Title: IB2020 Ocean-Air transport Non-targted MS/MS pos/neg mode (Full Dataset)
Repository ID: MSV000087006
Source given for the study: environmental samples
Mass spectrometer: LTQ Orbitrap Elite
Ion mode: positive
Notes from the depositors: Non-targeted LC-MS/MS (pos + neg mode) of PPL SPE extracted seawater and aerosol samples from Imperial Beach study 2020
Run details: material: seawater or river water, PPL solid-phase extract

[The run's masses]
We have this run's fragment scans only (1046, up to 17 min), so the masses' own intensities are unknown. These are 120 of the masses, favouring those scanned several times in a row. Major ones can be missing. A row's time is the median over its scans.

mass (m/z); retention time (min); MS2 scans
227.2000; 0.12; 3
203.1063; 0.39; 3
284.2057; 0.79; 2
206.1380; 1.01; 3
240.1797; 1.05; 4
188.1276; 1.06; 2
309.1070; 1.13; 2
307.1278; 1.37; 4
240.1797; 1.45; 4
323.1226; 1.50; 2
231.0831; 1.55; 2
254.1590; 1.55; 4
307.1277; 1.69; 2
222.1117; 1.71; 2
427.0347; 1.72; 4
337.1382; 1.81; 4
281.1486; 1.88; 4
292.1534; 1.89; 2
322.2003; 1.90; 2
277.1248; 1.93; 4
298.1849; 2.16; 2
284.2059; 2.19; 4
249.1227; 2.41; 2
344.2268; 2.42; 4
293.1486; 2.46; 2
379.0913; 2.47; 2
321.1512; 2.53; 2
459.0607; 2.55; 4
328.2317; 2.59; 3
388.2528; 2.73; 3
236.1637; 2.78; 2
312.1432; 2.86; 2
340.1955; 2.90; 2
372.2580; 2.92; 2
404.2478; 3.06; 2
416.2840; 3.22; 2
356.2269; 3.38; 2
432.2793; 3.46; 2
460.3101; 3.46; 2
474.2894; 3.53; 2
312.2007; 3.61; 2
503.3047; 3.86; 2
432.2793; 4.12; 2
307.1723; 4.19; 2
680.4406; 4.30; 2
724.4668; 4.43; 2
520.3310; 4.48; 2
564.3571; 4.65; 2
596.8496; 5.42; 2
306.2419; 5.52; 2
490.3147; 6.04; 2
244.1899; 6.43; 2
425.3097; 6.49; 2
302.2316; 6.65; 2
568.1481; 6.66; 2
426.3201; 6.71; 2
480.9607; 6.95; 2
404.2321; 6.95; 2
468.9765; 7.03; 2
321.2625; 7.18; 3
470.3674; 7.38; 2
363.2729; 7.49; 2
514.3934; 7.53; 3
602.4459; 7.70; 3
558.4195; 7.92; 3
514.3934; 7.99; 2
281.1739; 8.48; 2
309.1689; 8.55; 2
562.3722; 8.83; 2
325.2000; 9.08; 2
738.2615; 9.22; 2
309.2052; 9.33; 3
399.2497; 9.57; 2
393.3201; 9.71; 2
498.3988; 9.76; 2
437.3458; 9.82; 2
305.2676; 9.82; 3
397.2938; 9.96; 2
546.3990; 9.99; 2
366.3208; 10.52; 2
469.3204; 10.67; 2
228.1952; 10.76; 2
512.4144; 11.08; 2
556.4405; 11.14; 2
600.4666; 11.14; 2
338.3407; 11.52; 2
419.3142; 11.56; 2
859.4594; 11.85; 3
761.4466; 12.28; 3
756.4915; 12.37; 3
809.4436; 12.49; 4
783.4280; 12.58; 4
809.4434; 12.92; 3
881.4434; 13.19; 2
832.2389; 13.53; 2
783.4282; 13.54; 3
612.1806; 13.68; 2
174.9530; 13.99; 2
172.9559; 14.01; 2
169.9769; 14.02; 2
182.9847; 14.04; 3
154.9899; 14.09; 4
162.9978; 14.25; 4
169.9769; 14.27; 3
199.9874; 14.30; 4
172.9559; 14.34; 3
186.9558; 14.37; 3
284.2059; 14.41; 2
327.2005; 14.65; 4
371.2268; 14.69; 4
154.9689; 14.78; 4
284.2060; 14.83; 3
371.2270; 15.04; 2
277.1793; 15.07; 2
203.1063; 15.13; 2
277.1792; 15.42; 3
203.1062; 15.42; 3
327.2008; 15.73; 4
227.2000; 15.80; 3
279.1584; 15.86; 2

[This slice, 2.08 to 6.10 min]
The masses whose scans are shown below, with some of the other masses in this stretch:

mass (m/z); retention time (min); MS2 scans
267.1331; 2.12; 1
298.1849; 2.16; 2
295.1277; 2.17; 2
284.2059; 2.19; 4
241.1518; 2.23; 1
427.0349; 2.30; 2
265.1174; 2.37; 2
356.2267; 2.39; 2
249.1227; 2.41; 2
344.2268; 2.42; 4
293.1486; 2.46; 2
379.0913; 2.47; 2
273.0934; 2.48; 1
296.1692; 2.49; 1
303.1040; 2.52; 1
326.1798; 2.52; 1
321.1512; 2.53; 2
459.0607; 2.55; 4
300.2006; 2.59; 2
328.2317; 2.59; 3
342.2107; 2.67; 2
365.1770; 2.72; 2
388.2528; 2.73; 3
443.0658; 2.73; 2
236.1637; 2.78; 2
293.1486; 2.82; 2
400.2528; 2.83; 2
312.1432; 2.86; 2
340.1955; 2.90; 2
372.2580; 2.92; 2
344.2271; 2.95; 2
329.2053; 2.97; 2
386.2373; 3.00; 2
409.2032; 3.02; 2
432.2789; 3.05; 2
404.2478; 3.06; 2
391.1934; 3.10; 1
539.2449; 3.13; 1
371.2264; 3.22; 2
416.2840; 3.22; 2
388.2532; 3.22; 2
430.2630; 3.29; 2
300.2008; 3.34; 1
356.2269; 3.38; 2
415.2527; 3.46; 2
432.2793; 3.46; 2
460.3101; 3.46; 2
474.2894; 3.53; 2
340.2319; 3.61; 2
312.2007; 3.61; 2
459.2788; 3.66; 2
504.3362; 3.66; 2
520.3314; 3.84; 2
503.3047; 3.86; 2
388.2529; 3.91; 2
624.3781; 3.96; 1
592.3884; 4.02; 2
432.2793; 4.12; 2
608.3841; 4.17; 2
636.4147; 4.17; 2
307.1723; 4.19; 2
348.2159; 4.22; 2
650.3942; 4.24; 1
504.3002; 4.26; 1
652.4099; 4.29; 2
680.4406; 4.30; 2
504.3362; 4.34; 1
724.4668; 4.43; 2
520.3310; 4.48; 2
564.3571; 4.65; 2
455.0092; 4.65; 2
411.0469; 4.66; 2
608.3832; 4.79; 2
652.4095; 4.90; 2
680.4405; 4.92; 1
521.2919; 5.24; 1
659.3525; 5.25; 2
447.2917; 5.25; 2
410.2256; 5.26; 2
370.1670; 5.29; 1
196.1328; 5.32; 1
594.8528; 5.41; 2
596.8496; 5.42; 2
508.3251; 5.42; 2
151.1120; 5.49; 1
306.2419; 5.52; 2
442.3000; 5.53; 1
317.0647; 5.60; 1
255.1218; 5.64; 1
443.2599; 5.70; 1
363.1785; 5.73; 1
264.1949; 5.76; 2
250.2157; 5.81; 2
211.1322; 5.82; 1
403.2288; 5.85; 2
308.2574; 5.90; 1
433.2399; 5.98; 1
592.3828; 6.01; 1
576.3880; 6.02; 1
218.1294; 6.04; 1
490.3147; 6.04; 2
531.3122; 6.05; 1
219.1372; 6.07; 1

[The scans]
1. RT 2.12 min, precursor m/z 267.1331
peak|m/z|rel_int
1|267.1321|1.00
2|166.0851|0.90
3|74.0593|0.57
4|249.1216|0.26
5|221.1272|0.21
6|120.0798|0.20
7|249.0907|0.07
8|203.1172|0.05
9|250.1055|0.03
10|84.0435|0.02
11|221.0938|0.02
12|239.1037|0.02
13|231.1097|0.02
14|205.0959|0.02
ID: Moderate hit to H-Thr-Phe-OH, CC(O)C(N)C(=O)NC(Cc1ccccc1)C(=O)O; C13H18N2O4 as [M+H]+. The formula is firmer than the structure. Belongs to Carboxylic acids and derivatives.

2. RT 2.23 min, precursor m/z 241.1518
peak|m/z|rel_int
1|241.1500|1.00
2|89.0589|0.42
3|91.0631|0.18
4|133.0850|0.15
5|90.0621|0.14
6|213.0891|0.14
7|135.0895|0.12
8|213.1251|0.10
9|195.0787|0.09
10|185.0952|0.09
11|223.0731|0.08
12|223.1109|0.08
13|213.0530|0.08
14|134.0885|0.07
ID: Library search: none. No confident formula. Small ions: 133.0850 C6H13O3+, 89.0589 C4H9O2+.

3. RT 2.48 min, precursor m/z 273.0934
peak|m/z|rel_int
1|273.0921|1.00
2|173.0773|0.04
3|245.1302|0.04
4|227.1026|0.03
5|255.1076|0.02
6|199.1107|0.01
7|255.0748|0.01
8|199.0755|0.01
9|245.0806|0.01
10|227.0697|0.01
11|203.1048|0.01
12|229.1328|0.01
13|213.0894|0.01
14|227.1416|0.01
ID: Best ion formula, uncertain: C10H18NaO7+. This ion alone may not settle the call.

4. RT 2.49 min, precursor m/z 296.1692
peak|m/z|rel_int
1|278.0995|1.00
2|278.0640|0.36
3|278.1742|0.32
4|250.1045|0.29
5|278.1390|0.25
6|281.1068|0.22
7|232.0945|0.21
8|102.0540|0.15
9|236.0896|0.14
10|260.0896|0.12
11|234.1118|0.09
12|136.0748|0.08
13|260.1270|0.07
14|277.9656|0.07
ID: Best ion formula, uncertain: C12H26NO7+. This ion alone may not settle the call.

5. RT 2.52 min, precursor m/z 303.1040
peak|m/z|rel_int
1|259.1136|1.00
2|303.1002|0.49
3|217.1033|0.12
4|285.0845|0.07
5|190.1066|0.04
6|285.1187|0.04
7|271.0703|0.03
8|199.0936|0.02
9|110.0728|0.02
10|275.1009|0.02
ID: Tentatively O=C(O)CC(=O)OCCOCCOCCOCCO (C11H20O8, [M+Na]+). Likely class: Carboxylic acids and derivatives.
Chance of each structure for C11H20O8 [M+Na]+: O=C(O)CC(=O)OCCOCCOCCOCCO 59%; other 41%

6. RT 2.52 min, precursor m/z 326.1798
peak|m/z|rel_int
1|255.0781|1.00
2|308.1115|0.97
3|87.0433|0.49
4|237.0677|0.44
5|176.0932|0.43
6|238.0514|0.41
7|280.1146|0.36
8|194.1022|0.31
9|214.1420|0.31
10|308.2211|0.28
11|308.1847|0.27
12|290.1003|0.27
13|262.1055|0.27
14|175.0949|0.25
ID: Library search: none. No confident formula. Small ions: 87.0433 C4H7O2+.

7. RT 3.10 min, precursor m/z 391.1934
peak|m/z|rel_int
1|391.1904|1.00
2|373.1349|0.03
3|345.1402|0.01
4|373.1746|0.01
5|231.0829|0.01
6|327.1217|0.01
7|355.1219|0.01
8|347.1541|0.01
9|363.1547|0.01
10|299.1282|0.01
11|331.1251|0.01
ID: Best ion formula, uncertain: C16H32NaO9+. This ion alone may not settle the call.

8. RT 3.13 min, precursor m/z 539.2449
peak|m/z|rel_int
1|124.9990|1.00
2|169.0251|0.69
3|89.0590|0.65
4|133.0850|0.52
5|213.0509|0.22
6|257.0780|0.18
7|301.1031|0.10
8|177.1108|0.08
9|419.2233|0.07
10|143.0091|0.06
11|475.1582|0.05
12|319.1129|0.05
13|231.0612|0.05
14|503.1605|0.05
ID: Assigned ions: 301.1031 C10H22O8P+, 213.0509 C6H14O6P+, 169.0251 C4H10O5P+, 133.0850 C6H13O3+, 124.9990 C2H6O4P+, 89.0590 C4H9O2+. Ion C20H44O14P+, likely [M+H]+ of C20H43O14P; structure open. Likely class: Organic phosphoric acids and derivatives.
Chance of each structure for C20H43O14P [M+H]+: O=P(O)(O)OCCOCCOCCOCCOCCOCCOCCOCCOCCOCCO (in silico) 9%; O=P(O)(OCCOCCOCCOCCOCCO)OCCOCCOCCOCCOCCO (in silico) 8%; other 83%

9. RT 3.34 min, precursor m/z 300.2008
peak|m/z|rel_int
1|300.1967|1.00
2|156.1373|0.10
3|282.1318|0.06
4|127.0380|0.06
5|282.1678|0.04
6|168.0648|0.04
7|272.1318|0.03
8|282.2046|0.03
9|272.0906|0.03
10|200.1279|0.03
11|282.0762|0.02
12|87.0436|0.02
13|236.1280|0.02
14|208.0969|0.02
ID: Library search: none. No confident formula. Small ions: 87.0436 C4H7O2+.

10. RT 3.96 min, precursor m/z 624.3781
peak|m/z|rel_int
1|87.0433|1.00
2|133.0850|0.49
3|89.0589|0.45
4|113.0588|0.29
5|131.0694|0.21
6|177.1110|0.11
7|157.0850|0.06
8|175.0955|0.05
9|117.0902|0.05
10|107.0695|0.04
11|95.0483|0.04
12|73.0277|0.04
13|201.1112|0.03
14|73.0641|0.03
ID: Best ion formula, uncertain: C26H58NO15+. This ion alone may not settle the call.

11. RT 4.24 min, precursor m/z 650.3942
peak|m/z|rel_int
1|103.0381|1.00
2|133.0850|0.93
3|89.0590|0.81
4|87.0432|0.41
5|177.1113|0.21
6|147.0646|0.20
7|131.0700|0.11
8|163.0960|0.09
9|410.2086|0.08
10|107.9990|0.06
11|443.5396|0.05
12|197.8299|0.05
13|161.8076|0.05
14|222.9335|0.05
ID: Ion C28H60NO15+, likely [M+NH4]+ of C28H56O15; structure open. Likely class: Carboxylic acids and derivatives.
Chance of each structure for C28H56O15 [M+NH4]+: CCOC(=O)COCCOCCOCCOCCOCCOCCOCCOCCOCCOCCOCCOCCO (in silico) 6%; COC(=O)CCOCCOCCOCCOCCOCCOCCOCCOCCOCCOCCOCCOCCO 4%; other 90%

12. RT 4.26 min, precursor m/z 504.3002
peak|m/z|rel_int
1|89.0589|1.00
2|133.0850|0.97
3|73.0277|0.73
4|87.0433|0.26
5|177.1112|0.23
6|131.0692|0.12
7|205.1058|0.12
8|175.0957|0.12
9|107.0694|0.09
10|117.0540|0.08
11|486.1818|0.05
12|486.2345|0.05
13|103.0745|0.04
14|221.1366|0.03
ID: Ion C21H46NO12+, likely [M+NH4]+ of C21H42O12; structure open. Likely class: Carboxylic acids and derivatives.

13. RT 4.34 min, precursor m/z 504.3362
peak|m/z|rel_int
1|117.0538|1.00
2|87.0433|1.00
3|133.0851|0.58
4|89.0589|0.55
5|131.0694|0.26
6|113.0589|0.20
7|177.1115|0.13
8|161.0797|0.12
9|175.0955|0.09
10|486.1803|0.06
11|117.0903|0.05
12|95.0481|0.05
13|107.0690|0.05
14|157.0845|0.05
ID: Ion C22H50NO11+, likely [M+NH4]+ of C22H46O11; structure open.
Chance of each structure for C22H46O11 [M+NH4]+: CC(O)COC(C)COCCOCCOCCOCCOCCOCCOCCOCCO (in silico) 9%; CC(CO)OCC(C)OCCOCCOCCOCCOCCOCCOCCOCCO (in silico) 5%; other 86%

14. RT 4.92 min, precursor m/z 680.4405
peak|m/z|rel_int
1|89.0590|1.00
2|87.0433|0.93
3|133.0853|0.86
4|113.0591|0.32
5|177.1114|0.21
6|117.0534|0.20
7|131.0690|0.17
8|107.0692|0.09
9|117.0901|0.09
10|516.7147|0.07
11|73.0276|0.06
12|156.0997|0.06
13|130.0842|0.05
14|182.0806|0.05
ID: Assigned ions: 133.0853 C6H13O3+, 89.0590 C4H9O2+, 87.0433 C4H7O2+. Tentatively OCCOCCOCCOCCOCCOCCOCCCCOCCOCCOCCOCCOCCOCCOCCO or a related isomer (C30H62O15, [M+NH4]+). Likely class: Organooxygen compounds.

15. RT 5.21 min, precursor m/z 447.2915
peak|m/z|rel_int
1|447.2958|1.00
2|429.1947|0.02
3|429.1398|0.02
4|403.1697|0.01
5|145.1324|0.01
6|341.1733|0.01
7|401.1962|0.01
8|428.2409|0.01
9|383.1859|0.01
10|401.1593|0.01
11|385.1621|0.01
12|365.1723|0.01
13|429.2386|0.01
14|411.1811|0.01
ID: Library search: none. No confident formula. Small ions: 145.1324 C7H17N2O+.

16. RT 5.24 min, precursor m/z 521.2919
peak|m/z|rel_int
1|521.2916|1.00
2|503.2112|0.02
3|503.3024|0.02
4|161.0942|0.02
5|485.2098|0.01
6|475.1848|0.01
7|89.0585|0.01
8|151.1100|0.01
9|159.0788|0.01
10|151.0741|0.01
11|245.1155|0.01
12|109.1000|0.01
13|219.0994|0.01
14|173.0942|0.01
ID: Ion C23H46NaO11+, likely [M+Na]+ of C23H46O11; structure open. This ion alone may not settle the call.

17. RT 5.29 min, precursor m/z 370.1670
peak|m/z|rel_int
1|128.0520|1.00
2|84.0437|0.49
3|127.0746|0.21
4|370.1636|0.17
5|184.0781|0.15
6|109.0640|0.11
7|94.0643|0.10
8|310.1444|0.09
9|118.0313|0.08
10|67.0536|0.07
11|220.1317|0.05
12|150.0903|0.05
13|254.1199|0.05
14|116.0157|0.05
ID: Fragments: 184.0781 C9H14NOS+, 128.0520 C6H10NS+, 127.0746 C7H11O2+, 109.0640 C7H9O+, 94.0643 C6H8N+, 84.0437 C4H6NO+. Ion C18H28NO5S+, likely [M+H]+ of C18H27NO5S; structure open.

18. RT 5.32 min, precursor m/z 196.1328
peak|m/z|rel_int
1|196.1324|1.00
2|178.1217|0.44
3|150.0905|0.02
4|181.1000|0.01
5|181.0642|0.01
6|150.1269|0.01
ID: Composition C11H18NO2+; not identified further.

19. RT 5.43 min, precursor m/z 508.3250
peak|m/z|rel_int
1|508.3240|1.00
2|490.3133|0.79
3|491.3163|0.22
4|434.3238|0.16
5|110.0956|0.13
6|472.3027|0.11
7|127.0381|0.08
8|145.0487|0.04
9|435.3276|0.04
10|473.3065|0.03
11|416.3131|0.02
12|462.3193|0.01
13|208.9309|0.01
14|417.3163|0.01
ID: Fragment formulas: 490.3133 C28H44NO6+, 472.3027 C28H42NO5+, 434.3238 C26H44NO4+, 110.0956 C7H12N+. Composition C28H46NO7+; not identified further.

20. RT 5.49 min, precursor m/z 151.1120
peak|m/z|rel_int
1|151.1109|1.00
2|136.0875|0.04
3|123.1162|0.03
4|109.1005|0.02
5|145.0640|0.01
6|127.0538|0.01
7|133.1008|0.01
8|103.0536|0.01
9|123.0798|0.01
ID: Composition C10H15O+; not identified further.
Chance of each structure for C10H14O [M+H]+: 2,3,4,4-tetramethylcyclohexa-2,5-dien-1-one, CC1=C(C)C(C)(C)C=CC1=O 15%; other 85%

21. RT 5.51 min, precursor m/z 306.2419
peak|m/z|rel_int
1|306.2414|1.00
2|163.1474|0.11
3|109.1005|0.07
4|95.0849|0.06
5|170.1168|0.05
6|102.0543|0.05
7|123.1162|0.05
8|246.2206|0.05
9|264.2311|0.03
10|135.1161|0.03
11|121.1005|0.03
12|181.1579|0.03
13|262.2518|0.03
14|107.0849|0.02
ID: Composition C19H32NO2+; not identified further.

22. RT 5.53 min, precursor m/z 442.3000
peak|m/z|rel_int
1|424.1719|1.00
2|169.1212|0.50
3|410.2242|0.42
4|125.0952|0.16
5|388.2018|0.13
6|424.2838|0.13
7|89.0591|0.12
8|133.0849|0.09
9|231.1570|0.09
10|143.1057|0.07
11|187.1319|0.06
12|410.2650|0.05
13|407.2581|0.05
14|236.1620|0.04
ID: Composition C20H44NO9+; not identified further. A better scan would help confirm this.

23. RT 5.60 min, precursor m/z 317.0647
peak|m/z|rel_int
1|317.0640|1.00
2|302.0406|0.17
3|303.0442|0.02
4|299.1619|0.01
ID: Composition C16H13O7+; not identified further.

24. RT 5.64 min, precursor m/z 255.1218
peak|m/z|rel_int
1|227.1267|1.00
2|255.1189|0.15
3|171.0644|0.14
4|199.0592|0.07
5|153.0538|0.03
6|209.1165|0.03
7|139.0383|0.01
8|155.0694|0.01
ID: Fragments: 227.1267 C12H19O4+, 199.0592 C9H11O5+, 171.0644 C8H11O4+. Best ion formula, uncertain: C13H19O5+.

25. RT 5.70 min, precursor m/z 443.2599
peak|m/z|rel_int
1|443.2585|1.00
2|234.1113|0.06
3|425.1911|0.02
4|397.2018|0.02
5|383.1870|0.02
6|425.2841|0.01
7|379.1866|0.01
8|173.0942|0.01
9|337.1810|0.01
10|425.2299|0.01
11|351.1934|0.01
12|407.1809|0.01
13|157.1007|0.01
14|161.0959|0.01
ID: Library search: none. No confident formula.

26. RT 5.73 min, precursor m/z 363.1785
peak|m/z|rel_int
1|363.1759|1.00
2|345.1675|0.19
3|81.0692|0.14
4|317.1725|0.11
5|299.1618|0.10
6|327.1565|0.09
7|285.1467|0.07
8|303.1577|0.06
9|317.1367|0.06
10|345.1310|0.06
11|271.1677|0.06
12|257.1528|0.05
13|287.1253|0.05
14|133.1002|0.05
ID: Ion C20H27O6+, likely [M+H]+ of C20H26O6; structure open.

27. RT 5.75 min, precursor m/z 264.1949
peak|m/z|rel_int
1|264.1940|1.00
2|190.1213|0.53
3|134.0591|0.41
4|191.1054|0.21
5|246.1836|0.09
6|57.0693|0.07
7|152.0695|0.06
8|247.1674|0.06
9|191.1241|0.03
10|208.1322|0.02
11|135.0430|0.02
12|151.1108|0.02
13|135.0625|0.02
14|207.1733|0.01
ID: Composition C16H26NO2+; not identified further.

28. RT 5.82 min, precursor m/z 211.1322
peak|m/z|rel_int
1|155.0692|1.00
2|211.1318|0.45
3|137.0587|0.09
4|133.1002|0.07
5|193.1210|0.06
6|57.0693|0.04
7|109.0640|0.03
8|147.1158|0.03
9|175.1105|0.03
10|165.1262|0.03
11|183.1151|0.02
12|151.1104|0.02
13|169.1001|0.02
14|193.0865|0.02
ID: Assigned product ions: 155.0692 C8H11O3+, 137.0587 C8H9O2+, 133.1002 C10H13+. Ion C12H19O3+, likely [M+H]+ of C12H18O3; structure open.

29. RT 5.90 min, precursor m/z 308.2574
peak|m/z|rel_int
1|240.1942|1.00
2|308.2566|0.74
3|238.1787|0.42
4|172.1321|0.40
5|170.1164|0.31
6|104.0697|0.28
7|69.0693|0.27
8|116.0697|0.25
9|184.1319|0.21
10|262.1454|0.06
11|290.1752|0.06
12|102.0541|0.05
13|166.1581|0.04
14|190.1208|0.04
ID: Composition C19H34NO2+; not identified further.

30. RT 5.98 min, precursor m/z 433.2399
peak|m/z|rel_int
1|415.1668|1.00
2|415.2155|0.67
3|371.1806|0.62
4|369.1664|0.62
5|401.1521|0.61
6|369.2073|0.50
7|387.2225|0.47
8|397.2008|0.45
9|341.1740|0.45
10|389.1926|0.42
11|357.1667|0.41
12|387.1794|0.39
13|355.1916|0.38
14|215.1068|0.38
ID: Best ion formula, uncertain: C19H38NaO9+. This ion alone may not settle the call.

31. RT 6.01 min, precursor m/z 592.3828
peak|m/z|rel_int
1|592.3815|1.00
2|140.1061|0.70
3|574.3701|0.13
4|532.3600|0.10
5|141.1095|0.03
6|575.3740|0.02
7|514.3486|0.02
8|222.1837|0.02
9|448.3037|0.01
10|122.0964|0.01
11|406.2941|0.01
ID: Composition C33H54NO8+; not identified further.

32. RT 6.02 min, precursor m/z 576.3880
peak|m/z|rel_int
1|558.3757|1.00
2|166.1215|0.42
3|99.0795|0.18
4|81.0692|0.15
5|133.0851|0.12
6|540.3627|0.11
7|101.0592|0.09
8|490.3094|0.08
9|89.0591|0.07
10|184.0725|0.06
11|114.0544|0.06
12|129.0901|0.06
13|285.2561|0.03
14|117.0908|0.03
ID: Best ion formula, uncertain: C33H54NO7+.

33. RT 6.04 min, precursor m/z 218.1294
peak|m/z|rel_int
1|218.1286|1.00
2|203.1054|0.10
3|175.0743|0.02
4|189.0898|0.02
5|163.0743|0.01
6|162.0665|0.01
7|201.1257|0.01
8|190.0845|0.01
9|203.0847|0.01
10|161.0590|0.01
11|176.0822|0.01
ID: Reads as calcium adduct ion (CaC8H22N2O2+).

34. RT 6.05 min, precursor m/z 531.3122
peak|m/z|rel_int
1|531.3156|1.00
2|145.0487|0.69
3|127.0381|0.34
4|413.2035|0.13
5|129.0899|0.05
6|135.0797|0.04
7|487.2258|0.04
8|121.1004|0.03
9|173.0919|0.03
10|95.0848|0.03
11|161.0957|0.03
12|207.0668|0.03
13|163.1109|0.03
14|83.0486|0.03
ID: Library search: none. No confident formula. Small ions: 145.0487 C6H9O4+, 135.0797 C9H11O+, 129.0899 C7H13O2+, 127.0381 C6H7O3+.

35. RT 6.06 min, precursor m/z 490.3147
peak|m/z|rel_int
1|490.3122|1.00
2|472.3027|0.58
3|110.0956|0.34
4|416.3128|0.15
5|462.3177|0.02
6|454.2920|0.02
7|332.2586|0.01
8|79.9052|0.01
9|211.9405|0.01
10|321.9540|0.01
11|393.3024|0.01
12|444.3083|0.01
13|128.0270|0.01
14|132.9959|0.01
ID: Composition C28H44NO6+; not identified further.
Chance of each structure for C28H43NO6 [M+H]+: Borrelidin, CC1CC(C)CC(C)C(O)C(C#N)=CC=CCC(C2CCCC2C(=O)O)OC(=O)CC(O)C(C)C1 14%; other 86%

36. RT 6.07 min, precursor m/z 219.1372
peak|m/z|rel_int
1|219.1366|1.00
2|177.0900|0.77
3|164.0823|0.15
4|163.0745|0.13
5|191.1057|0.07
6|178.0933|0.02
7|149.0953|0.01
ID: Peaks explained: 191.1057 C12H15O2+, 177.0900 C11H13O2+, 163.0745 C10H11O2+. Composition C14H19O2+; not identified further.

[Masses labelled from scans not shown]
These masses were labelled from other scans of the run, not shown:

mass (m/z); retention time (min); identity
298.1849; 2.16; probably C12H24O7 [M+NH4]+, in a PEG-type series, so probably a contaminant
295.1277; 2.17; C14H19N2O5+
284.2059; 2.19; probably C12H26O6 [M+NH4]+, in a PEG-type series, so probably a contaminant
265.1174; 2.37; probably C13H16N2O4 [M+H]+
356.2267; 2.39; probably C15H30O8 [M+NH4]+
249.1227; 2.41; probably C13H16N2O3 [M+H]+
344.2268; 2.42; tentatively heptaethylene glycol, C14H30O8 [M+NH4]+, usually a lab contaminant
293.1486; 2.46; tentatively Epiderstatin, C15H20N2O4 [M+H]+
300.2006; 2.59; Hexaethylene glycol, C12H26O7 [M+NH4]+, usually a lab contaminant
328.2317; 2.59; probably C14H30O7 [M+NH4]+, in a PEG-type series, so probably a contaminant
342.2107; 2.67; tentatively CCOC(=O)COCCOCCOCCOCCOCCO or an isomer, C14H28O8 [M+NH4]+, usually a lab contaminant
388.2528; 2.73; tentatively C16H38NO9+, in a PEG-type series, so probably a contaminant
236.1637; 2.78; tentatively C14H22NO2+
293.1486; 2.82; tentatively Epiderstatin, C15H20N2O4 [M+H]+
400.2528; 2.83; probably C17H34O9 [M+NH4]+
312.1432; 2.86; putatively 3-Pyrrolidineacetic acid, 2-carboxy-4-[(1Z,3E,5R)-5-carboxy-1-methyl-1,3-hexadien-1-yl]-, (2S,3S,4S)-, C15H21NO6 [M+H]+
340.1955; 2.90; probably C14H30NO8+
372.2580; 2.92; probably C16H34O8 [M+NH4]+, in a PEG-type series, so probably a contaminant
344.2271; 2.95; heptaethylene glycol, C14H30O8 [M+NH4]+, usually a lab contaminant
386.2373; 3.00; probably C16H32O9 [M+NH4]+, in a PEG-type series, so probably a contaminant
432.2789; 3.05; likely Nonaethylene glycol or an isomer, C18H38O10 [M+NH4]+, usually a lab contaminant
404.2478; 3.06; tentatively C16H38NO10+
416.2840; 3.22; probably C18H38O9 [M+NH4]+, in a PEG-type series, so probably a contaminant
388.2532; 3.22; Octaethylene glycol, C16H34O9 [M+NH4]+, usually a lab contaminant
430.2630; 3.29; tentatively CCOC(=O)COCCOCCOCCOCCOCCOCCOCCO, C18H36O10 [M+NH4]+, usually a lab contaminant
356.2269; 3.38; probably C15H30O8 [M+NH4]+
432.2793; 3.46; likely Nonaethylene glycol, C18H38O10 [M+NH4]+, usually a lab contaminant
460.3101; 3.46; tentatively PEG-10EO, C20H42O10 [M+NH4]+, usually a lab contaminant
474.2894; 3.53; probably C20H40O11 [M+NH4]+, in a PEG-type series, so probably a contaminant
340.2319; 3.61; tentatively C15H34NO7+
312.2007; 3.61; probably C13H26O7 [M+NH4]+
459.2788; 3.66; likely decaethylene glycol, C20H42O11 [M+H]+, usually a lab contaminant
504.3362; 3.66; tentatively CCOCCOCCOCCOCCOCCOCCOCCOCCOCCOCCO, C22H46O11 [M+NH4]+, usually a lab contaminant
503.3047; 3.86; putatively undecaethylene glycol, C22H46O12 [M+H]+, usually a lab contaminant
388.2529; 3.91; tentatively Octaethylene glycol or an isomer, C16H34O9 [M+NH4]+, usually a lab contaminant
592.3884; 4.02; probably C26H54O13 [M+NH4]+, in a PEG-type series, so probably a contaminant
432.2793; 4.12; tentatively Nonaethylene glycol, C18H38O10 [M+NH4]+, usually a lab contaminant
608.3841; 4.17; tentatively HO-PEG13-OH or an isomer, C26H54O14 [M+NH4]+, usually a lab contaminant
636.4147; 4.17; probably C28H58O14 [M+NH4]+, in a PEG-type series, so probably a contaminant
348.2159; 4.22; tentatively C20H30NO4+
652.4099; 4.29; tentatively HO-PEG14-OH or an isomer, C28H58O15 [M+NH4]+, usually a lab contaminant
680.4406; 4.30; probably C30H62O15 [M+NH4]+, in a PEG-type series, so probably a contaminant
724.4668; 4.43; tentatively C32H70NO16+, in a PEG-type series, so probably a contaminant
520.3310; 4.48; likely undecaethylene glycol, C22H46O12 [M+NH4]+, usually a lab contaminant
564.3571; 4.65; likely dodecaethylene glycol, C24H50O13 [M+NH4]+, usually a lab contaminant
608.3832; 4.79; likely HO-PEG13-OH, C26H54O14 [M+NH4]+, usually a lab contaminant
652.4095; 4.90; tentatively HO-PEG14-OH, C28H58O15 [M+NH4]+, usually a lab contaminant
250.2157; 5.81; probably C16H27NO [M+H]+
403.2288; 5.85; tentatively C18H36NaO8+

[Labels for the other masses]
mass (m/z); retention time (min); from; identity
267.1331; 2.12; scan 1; tentatively H-Thr-Phe-OH or an isomer, C13H18N2O4 [M+H]+
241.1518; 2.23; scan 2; unknown
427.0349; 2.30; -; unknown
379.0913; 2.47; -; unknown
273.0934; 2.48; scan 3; tentatively C10H18NaO7+
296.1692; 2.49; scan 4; tentatively C12H26NO7+
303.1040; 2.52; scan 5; tentatively O=C(O)CC(=O)OCCOCCOCCOCCO, C11H20O8 [M+Na]+, usually a lab contaminant
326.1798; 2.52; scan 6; unknown
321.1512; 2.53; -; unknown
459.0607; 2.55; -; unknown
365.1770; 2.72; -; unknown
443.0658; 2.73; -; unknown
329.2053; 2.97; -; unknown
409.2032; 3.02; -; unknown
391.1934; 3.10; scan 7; tentatively C16H32NaO9+
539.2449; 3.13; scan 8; probably C20H43O14P [M+H]+
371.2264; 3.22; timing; probably [M+H]+ of the molecule that gives 388.2532 (Octaethylene glycol), usually a lab contaminant
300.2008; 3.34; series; probably a PEG-type polymer or detergent, in a series 44.026 Da apart in neutral mass
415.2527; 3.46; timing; probably [M+H]+ of the molecule that gives 432.2793 (likely Nonaethylene glycol), usually a lab contaminant
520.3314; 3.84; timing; probably [M+NH4]+ of the molecule that gives 503.3047 (putatively undecaethylene glycol), usually a lab contaminant
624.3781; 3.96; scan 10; tentatively C26H58NO15+
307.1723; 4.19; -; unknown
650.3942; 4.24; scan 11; probably C28H56O15 [M+NH4]+
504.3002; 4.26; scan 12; probably C21H42O12 [M+NH4]+
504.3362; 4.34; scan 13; probably C22H46O11 [M+NH4]+, in a PEG-type series, so probably a contaminant
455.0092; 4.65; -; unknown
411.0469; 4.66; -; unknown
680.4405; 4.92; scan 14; tentatively OCCOCCOCCOCCOCCOCCOCCCCOCCOCCOCCOCCOCCOCCOCCO or an isomer, C30H62O15 [M+NH4]+, usually a lab contaminant
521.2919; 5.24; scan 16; probably C23H46O11 [M+Na]+
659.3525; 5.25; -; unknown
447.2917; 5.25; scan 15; unknown
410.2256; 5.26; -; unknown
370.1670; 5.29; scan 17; probably C18H27NO5S [M+H]+
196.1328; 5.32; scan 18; C11H18NO2+
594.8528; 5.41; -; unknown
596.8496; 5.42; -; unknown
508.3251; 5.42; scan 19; C28H46NO7+
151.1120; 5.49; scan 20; C10H15O+
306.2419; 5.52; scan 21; C19H32NO2+
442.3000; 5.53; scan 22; probably C20H44NO9+
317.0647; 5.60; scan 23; C16H13O7+
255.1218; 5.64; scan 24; tentatively C13H19O5+
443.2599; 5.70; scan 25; unknown
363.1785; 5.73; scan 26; probably C20H26O6 [M+H]+
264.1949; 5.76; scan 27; C16H26NO2+
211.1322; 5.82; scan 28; probably C12H18O3 [M+H]+
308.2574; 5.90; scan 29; C19H34NO2+
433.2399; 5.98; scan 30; tentatively C19H38NaO9+
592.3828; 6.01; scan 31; C33H54NO8+
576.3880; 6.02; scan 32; tentatively C33H54NO7+
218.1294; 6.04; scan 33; probably a calcium adduct ion
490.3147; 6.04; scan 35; C28H44NO6+
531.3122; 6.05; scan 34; unknown
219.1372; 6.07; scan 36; C14H19O2+

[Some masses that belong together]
- At 3.22 min, 2 masses probably come from one molecule, Octaethylene glycol (C16H34O9), usually a lab contaminant: 388.2532 [M+NH4]+ and 371.2264 [M+H]+.
- At 3.46 min, 2 masses probably come from one molecule, likely Nonaethylene glycol (C18H38O10), usually a lab contaminant: 432.2793 [M+NH4]+ and 415.2527 [M+H]+.
- At 3.86 min, 2 masses probably come from one molecule, putatively undecaethylene glycol (C22H46O12), usually a lab contaminant: 503.3047 [M+H]+ and 520.3314 [M+NH4]+.